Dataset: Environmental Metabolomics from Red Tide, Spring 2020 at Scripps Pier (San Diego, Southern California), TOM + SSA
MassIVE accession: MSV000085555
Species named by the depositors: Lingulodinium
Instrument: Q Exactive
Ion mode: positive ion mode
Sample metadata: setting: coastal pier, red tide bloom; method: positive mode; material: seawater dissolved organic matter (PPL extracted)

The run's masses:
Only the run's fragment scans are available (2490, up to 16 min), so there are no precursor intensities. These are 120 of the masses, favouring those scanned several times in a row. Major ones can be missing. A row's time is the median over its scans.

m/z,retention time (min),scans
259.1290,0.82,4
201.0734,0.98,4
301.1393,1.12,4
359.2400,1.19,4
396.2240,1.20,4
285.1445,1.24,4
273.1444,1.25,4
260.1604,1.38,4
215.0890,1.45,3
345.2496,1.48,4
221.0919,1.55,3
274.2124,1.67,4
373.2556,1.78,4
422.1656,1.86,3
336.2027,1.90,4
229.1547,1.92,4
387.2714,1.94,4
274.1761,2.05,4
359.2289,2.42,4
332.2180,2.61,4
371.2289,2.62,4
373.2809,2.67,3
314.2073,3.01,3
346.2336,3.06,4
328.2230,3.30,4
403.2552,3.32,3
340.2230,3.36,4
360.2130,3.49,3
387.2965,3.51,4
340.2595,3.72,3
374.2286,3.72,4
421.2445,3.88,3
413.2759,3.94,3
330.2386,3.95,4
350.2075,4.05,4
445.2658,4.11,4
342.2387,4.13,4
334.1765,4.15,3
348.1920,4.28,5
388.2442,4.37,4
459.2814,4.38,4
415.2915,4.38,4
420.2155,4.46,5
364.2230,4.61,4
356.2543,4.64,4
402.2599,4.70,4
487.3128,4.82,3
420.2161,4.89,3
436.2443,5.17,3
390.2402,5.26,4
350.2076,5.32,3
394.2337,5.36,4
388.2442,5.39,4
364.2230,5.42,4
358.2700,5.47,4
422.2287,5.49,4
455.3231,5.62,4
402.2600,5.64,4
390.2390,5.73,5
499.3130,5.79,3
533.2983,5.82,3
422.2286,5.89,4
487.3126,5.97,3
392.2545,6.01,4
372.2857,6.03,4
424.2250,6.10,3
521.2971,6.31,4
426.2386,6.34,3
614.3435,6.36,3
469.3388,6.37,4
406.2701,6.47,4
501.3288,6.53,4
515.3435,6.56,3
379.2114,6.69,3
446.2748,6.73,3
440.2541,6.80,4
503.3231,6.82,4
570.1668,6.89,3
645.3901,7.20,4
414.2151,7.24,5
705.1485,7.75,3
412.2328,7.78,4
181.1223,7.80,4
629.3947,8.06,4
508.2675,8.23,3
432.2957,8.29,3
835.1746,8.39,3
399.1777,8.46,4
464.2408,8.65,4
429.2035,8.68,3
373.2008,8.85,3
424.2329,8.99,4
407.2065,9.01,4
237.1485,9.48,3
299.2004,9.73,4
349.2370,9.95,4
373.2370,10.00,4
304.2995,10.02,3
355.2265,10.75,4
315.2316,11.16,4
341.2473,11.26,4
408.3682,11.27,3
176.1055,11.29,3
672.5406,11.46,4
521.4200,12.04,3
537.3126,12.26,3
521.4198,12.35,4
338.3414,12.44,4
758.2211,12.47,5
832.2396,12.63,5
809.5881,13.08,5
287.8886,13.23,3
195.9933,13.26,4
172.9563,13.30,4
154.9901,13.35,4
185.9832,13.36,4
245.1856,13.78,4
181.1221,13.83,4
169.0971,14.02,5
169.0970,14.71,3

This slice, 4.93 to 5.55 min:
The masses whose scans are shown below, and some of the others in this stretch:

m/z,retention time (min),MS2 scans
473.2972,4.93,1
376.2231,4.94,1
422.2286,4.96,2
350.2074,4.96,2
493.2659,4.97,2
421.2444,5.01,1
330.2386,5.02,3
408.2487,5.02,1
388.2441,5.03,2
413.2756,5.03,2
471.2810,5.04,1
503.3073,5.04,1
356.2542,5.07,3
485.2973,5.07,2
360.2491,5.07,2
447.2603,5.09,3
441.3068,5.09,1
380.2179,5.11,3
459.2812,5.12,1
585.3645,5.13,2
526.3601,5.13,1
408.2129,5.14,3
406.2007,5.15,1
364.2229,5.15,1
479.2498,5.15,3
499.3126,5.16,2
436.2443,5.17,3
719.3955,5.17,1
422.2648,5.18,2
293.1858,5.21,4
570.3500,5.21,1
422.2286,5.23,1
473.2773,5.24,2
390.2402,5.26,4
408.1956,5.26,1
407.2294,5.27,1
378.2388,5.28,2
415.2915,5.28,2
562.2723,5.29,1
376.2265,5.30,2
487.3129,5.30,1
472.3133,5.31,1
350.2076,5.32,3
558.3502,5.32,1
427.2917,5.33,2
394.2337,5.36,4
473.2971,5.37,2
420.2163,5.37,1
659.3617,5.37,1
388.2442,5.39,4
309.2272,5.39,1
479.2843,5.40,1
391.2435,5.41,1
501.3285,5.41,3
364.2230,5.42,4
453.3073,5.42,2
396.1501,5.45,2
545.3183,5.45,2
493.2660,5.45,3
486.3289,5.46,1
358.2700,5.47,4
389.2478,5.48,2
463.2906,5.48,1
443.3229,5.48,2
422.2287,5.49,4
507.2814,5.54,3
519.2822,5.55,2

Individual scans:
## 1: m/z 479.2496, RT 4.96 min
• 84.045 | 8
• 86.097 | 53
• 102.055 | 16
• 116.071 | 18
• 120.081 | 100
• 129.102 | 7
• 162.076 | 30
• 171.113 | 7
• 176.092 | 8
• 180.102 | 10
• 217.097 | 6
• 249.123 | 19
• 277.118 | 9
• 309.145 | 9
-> C23H35N4O7+; most likely C23H34N4O7 as [M+H]+. No structure assigned.

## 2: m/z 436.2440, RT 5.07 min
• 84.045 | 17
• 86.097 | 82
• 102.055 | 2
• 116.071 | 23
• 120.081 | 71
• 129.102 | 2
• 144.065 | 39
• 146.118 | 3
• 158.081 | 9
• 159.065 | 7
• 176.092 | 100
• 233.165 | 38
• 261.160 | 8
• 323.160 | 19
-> C22H34N3O6+; most likely C22H33N3O6 as [M+H]+. No structure assigned. Class: Polypeptides.

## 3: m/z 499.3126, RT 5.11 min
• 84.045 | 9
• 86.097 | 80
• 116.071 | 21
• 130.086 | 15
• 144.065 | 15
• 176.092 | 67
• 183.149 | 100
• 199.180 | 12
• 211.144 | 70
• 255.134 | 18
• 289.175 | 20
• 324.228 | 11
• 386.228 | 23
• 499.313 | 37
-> Fragments: 183.149 C10H19N2O+, 86.097 C5H12N+. C24H43N4O7+; most likely C24H42N4O7 as [M+H]+. No structure assigned. Class: Polypeptides.

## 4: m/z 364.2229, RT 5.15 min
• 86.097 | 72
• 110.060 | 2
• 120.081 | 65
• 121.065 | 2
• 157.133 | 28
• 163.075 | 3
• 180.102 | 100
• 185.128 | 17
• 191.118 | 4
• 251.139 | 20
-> Assigned ions: 251.139 C13H19N2O3+, 185.128 C9H17N2O2+, 180.102 C10H14NO2+, 157.133 C8H17N2O+, 86.097 C5H12N+. C19H30N3O4+; most likely C19H29N3O4 as [M+H]+. No structure assigned.
Possible structures for C19H29N3O4 [M+H]+ (probability): 0.14 COC(=O)C(Cc1ccccc1)NC(=O)C(C)NC(=O)C(N)CC(C)C (in silico) | 0.04 COC(=O)C(Cc1ccccc1)NC(=O)C(CC(C)C)NC(=O)C(C)N (in silico) | 0.82 other

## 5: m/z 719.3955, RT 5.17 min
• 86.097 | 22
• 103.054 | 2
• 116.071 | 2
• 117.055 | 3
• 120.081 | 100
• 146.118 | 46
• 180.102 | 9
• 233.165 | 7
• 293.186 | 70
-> By mass alone: 146.118 C7H16NO2+, 86.097 C5H12N+. Commonly read as 86.097 (leucine or isoleucine immonium), though other structures fit. Tentative formulas, best first: C34H59N2O14+, score 0.34.

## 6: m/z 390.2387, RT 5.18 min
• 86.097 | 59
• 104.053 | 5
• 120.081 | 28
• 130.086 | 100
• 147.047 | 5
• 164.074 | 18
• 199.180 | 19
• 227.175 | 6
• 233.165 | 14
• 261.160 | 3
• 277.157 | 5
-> Best ion formula, uncertain: C21H32N3O4+. Another ion of the same compound would help confirm this.

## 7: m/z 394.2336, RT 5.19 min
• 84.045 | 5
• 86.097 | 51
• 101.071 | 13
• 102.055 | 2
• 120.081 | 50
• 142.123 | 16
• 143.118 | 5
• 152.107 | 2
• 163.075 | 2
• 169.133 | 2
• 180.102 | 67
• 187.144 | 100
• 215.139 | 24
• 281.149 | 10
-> C20H32N3O5+; most likely C20H31N3O5 as [M+H]+. No structure assigned. Class: Polypeptides.
Possible structures for C20H31N3O5 [M+H]+ (probability): 0.12 COC(=O)C(Cc1ccccc1)NC(=O)C(CC(C)C)NC(=O)C(N)C(C)O (in silico) | 0.05 CCC(C)C(NC(=O)C(N)C(C)O)C(=O)NC(Cc1ccccc1)C(=O)OC (in silico) | 0.83 other

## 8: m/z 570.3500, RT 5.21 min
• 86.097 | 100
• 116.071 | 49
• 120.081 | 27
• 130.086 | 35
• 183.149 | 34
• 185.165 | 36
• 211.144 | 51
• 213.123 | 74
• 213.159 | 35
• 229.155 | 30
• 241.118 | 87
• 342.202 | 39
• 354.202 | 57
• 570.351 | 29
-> Best ion formula, uncertain: C27H48N5O8+. The call may need more than this one scan.

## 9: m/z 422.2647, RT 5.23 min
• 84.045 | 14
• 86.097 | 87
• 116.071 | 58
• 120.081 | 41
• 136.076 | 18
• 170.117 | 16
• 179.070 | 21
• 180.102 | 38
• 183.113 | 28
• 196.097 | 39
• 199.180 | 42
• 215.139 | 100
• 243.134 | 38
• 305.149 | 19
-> Tentative formulas, best first: C22H36N3O5+, score 0.74. The first would be C22H35N3O5 as [M+H]+. If C22H36N3O5+: assigned ions: 243.134 C11H19N2O4+, 215.139 C10H19N2O3+, 199.180 C11H23N2O+, 196.097 C10H14NO3+, 116.071 C5H10NO2+, 86.097 C5H12N+.

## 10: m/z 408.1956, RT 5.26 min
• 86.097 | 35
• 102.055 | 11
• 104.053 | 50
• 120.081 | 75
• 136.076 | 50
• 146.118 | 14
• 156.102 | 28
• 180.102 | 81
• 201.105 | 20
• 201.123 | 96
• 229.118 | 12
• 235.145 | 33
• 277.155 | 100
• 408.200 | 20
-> By mass alone: 156.102 C8H14NO2+, 146.118 C7H16NO2+, 136.076 C8H10NO+, 102.055 C4H8NO2+, 86.097 C5H12N+. Commonly read as 136.076 (tyrosine immonium), 86.097 (leucine or isoleucine immonium), though other structures fit.

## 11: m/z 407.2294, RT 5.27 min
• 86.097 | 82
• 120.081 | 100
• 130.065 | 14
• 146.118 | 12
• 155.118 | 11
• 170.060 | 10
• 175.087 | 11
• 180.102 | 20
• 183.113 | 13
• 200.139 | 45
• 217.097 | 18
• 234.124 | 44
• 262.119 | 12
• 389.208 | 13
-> Assigned ions: 200.139 C9H18N3O2+, 86.097 C5H12N+. C20H31N4O5+; most likely C20H30N4O5 as [M+H]+. No structure assigned. Class: Polypeptides.

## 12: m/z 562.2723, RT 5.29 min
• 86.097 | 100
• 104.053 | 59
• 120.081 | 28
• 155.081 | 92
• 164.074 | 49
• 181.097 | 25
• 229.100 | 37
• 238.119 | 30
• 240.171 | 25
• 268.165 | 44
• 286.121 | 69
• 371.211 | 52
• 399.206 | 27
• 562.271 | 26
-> By mass alone: 155.081 C7H11N2O2+, 86.097 C5H12N+. Commonly read as 86.097 (leucine or isoleucine immonium), though other structures fit.

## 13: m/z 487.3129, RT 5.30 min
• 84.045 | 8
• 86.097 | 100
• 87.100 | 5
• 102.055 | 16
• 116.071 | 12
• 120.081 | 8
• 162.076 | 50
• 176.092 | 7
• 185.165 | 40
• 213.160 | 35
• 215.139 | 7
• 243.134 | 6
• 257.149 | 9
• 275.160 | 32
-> Best ion formula, uncertain: C23H43N4O7+.

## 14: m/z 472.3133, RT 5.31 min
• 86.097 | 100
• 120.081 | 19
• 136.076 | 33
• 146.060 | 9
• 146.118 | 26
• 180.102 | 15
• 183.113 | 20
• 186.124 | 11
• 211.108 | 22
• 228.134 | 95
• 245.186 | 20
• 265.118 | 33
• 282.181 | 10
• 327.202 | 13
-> C22H42N5O6+; most likely C22H41N5O6 as [M+H]+. No structure assigned. A better scan would help confirm this.

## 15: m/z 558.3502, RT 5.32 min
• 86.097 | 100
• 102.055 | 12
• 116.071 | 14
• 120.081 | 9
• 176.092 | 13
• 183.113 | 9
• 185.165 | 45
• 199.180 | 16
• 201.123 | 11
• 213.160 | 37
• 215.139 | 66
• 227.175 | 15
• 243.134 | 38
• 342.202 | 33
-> Assigned product ions: 342.202 C16H28N3O5+, 243.134 C11H19N2O4+, 215.139 C10H19N2O3+, 213.160 C11H21N2O2+, 185.165 C10H21N2O+, 86.097 C5H12N+. C26H48N5O8+; most likely C26H47N5O8 as [M+H]+. No structure assigned.

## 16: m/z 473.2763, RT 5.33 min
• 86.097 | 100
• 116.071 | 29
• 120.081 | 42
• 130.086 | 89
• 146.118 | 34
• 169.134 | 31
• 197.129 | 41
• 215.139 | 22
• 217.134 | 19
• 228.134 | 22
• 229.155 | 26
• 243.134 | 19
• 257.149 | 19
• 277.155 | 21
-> C25H37N4O5+; most likely C25H36N4O5 as [M+H]+. No structure assigned. A better scan would help confirm this.
Possible structures for C25H36N4O5 [M+H]+ (probability): 0.11 CCC(C)C(NC(=O)C1CCCN1)C(=O)N1CCCC1C(=O)NC(Cc1ccccc1)C(=O)O (in silico) | 0.03 CC(C)CC(NC(=O)C1CCCN1)C(=O)N1CCCC1C(=O)NC(Cc1ccccc1)C(=O)O (in silico) | 0.86 other

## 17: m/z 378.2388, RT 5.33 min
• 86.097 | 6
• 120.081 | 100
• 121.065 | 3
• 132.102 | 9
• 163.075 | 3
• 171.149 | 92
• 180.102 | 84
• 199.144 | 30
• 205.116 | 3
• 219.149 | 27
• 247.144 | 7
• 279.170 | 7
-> C20H32N3O4+; most likely C20H31N3O4 as [M+H]+. No structure assigned. Class: Polypeptides.
Possible structures for C20H31N3O4 [M+H]+ (probability): 0.21 COC(=O)C(Cc1ccccc1)NC(=O)C(NC(=O)C(N)C(C)C)C(C)C (in silico) | 0.79 other

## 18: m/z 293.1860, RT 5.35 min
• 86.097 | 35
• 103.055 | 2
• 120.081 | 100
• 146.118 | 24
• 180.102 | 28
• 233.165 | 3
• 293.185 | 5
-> C16H25N2O3+; most likely C16H24N2O3 as [M+H]+. No structure assigned. Class: Carboxylic acids and derivatives.
Possible structures for C16H24N2O3 [M+H]+ (probability): 0.46 COC(=O)C(CC(C)C)NC(=O)C(N)Cc1ccccc1 | 0.07 COC(=O)C(Cc1ccccc1)NC(=O)C(N)CC(C)C | 0.03 CCC(C)C(NC(=O)C(N)Cc1ccccc1)C(=O)OC (in silico) | 0.44 other

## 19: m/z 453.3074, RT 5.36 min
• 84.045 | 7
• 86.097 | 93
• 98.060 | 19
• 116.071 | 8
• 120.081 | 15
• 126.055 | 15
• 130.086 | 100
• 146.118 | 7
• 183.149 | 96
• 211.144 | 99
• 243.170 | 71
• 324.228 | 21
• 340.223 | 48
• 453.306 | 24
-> C23H41N4O5+; most likely C23H40N4O5 as [M+H]+. No structure assigned. Class: Polypeptides.

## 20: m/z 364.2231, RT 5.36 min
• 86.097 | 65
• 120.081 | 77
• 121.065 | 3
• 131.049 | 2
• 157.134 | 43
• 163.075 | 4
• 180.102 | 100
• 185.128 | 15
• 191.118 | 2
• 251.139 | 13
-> Assigned ions: 180.102 C10H14NO2+, 86.097 C5H12N+. C19H30N3O4+; most likely C19H29N3O4 as [M+H]+. No structure assigned.
Possible structures for C19H29N3O4 [M+H]+ (probability): 0.14 COC(=O)C(Cc1ccccc1)NC(=O)C(C)NC(=O)C(N)CC(C)C (in silico) | 0.04 COC(=O)C(Cc1ccccc1)NC(=O)C(CC(C)C)NC(=O)C(C)N (in silico) | 0.82 other

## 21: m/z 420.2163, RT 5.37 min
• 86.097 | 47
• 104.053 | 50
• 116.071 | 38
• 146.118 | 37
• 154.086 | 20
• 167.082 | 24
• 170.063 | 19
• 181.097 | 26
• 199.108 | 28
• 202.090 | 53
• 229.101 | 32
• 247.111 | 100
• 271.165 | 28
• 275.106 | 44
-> C18H34N3O6S+; most likely C18H33N3O6S as [M+H]+. No structure assigned.

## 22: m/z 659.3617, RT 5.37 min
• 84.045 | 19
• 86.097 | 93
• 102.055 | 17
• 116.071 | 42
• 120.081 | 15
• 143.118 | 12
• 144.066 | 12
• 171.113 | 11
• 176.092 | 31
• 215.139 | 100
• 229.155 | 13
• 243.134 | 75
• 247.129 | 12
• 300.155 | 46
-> By mass alone: 143.118 C7H15N2O+, 116.071 C5H10NO2+, 102.055 C4H8NO2+, 86.097 C5H12N+, 84.045 C4H6NO+. Commonly read as 86.097 (leucine or isoleucine immonium), 84.045 (glutamate or glutamine fragment), though other structures fit.

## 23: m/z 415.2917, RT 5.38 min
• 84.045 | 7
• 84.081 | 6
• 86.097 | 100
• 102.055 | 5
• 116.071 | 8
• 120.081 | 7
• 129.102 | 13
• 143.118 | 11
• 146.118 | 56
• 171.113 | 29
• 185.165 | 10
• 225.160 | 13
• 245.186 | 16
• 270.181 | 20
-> Assigned product ions: 270.181 C13H24N3O3+, 245.186 C12H25N2O3+, 225.160 C12H21N2O2+, 171.113 C8H15N2O2+, 146.118 C7H16NO2+, 86.097 C5H12N+. C20H39N4O5+; most likely C20H38N4O5 as [M+H]+. No structure assigned.

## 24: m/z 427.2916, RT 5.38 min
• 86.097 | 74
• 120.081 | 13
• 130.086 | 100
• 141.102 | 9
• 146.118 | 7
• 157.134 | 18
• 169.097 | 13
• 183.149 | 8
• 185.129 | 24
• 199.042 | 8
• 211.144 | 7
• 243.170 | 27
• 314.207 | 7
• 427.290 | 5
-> Best ion formula, uncertain: C21H39N4O5+. Another ion of the same compound would help confirm this.

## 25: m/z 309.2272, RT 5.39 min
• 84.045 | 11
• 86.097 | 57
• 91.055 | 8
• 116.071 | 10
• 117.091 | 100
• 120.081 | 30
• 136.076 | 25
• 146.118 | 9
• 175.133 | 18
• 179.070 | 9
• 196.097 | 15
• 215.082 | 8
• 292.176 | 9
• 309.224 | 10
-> By mass alone: 136.076 C8H10NO+, 117.091 C6H13O2+, 116.071 C5H10NO2+, 86.097 C5H12N+, 84.045 C4H6NO+. Commonly read as 136.076 (tyrosine immonium), 86.097 (leucine or isoleucine immonium), though other structures fit.

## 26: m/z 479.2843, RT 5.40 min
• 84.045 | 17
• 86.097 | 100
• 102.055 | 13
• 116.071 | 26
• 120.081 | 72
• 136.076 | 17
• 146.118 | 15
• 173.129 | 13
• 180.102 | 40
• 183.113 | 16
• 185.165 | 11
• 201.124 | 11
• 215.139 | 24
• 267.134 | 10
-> C24H39N4O6+; most likely C24H38N4O6 as [M+H]+. No structure assigned. Class: Polypeptides.

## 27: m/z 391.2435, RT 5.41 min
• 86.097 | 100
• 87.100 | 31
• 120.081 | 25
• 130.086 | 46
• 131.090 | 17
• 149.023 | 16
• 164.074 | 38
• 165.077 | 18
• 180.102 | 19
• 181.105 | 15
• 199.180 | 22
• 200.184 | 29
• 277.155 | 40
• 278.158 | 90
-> By mass alone: 149.023 C8H5O3+, 130.086 C6H12NO2+, 86.097 C5H12N+. Commonly read as 149.023 (phthalate), 86.097 (leucine or isoleucine immonium), though other structures fit.

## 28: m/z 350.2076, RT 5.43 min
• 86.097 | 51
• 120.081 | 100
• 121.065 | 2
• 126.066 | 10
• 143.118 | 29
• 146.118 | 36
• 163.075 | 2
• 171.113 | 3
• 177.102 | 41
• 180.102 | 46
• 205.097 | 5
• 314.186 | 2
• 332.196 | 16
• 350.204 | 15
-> Fragments: 180.102 C10H14NO2+, 177.102 C10H13N2O+, 86.097 C5H12N+. C18H28N3O4+; most likely C18H27N3O4 as [M+H]+. No structure assigned.

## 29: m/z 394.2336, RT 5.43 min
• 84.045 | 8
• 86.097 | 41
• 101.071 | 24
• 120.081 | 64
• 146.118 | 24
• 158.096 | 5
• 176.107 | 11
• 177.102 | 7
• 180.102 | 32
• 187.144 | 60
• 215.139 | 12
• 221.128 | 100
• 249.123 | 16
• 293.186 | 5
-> C20H32N3O5+; most likely C20H31N3O5 as [M+H]+. No structure assigned.
Possible structures for C20H31N3O5 [M+H]+ (probability): 0.15 COC(=O)C(CC(C)C)NC(=O)C(Cc1ccccc1)NC(=O)C(N)C(C)O (in silico) | 0.06 CCC(C)C(NC(=O)C(Cc1ccccc1)NC(=O)C(N)C(C)O)C(=O)OC (in silico) | 0.79 other

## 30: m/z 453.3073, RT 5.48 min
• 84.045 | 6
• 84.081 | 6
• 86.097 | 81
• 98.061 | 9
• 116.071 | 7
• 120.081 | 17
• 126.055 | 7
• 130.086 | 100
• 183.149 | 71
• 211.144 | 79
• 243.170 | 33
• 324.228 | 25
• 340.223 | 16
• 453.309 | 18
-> Peaks explained: 130.086 C6H12NO2+, 86.097 C5H12N+. C23H41N4O5+; most likely C23H40N4O5 as [M+H]+. No structure assigned. Class: Polypeptides.

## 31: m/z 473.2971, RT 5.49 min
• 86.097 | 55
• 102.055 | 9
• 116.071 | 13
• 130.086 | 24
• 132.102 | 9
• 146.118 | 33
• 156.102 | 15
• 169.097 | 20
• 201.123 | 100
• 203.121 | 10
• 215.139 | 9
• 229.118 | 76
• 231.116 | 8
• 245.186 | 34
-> Best ion formula, uncertain: C22H41N4O7+.

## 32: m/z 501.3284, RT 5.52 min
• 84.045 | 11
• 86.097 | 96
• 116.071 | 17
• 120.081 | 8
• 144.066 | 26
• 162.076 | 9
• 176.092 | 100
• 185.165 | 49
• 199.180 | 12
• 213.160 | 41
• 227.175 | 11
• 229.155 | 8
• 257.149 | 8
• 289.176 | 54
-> Best ion formula, uncertain: C24H45N4O7+.

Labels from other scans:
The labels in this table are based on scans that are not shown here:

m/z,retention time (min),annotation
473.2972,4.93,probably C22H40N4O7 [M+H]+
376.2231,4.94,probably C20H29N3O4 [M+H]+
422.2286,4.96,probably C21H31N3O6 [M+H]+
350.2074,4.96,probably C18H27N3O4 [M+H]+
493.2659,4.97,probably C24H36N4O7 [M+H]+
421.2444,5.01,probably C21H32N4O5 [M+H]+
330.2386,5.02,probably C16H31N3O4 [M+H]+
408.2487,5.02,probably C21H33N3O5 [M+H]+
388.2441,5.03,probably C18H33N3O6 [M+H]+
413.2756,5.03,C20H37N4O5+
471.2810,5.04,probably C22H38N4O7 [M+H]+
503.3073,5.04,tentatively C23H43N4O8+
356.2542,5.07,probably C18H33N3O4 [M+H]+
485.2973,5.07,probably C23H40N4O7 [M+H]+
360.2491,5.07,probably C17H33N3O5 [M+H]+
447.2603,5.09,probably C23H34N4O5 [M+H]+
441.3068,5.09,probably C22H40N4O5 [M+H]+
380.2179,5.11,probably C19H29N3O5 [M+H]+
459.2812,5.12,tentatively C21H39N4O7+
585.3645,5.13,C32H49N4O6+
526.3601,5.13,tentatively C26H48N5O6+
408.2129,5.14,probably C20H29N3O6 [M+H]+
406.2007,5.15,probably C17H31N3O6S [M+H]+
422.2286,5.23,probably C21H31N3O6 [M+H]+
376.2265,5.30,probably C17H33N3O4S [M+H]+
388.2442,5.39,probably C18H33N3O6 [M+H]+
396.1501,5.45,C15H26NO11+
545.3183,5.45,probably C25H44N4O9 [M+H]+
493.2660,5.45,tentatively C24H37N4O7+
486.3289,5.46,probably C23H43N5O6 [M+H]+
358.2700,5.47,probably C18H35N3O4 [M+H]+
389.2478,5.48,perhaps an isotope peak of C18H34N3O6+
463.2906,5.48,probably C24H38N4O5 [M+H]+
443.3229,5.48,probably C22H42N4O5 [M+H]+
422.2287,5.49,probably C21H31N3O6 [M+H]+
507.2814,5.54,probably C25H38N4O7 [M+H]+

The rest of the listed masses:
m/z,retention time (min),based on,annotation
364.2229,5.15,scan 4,probably C19H29N3O4 [M+H]+
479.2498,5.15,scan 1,probably C23H34N4O7 [M+H]+
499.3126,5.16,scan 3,probably C24H42N4O7 [M+H]+
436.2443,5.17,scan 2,probably C22H33N3O6 [M+H]+
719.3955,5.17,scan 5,not assigned
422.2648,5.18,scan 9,not assigned
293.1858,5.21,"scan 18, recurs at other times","probably C16H24N2O3 [M+H]+ (perhaps background, or a peak's tail)"
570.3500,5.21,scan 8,tentatively C27H48N5O8+
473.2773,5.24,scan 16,probably C25H36N4O5 [M+H]+
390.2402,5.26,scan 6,tentatively C21H32N3O4+
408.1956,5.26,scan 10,not assigned
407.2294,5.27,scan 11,probably C20H30N4O5 [M+H]+
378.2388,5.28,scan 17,probably C20H31N3O4 [M+H]+
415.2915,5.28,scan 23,probably C20H38N4O5 [M+H]+
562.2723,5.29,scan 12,not assigned
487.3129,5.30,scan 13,tentatively C23H43N4O7+
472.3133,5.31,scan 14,probably C22H41N5O6 [M+H]+
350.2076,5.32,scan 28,probably C18H27N3O4 [M+H]+
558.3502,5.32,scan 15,probably C26H47N5O8 [M+H]+
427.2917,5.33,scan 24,tentatively C21H39N4O5+
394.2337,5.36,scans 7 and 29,probably C20H31N3O5 [M+H]+
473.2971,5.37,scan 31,tentatively C22H41N4O7+
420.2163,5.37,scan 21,probably C18H33N3O6S [M+H]+
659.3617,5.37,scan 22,not assigned
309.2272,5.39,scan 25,not assigned
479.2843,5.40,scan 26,probably C24H38N4O6 [M+H]+
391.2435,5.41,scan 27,not assigned
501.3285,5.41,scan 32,tentatively C24H45N4O7+
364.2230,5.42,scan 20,probably C19H29N3O4 [M+H]+
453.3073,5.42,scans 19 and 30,probably C23H40N4O5 [M+H]+
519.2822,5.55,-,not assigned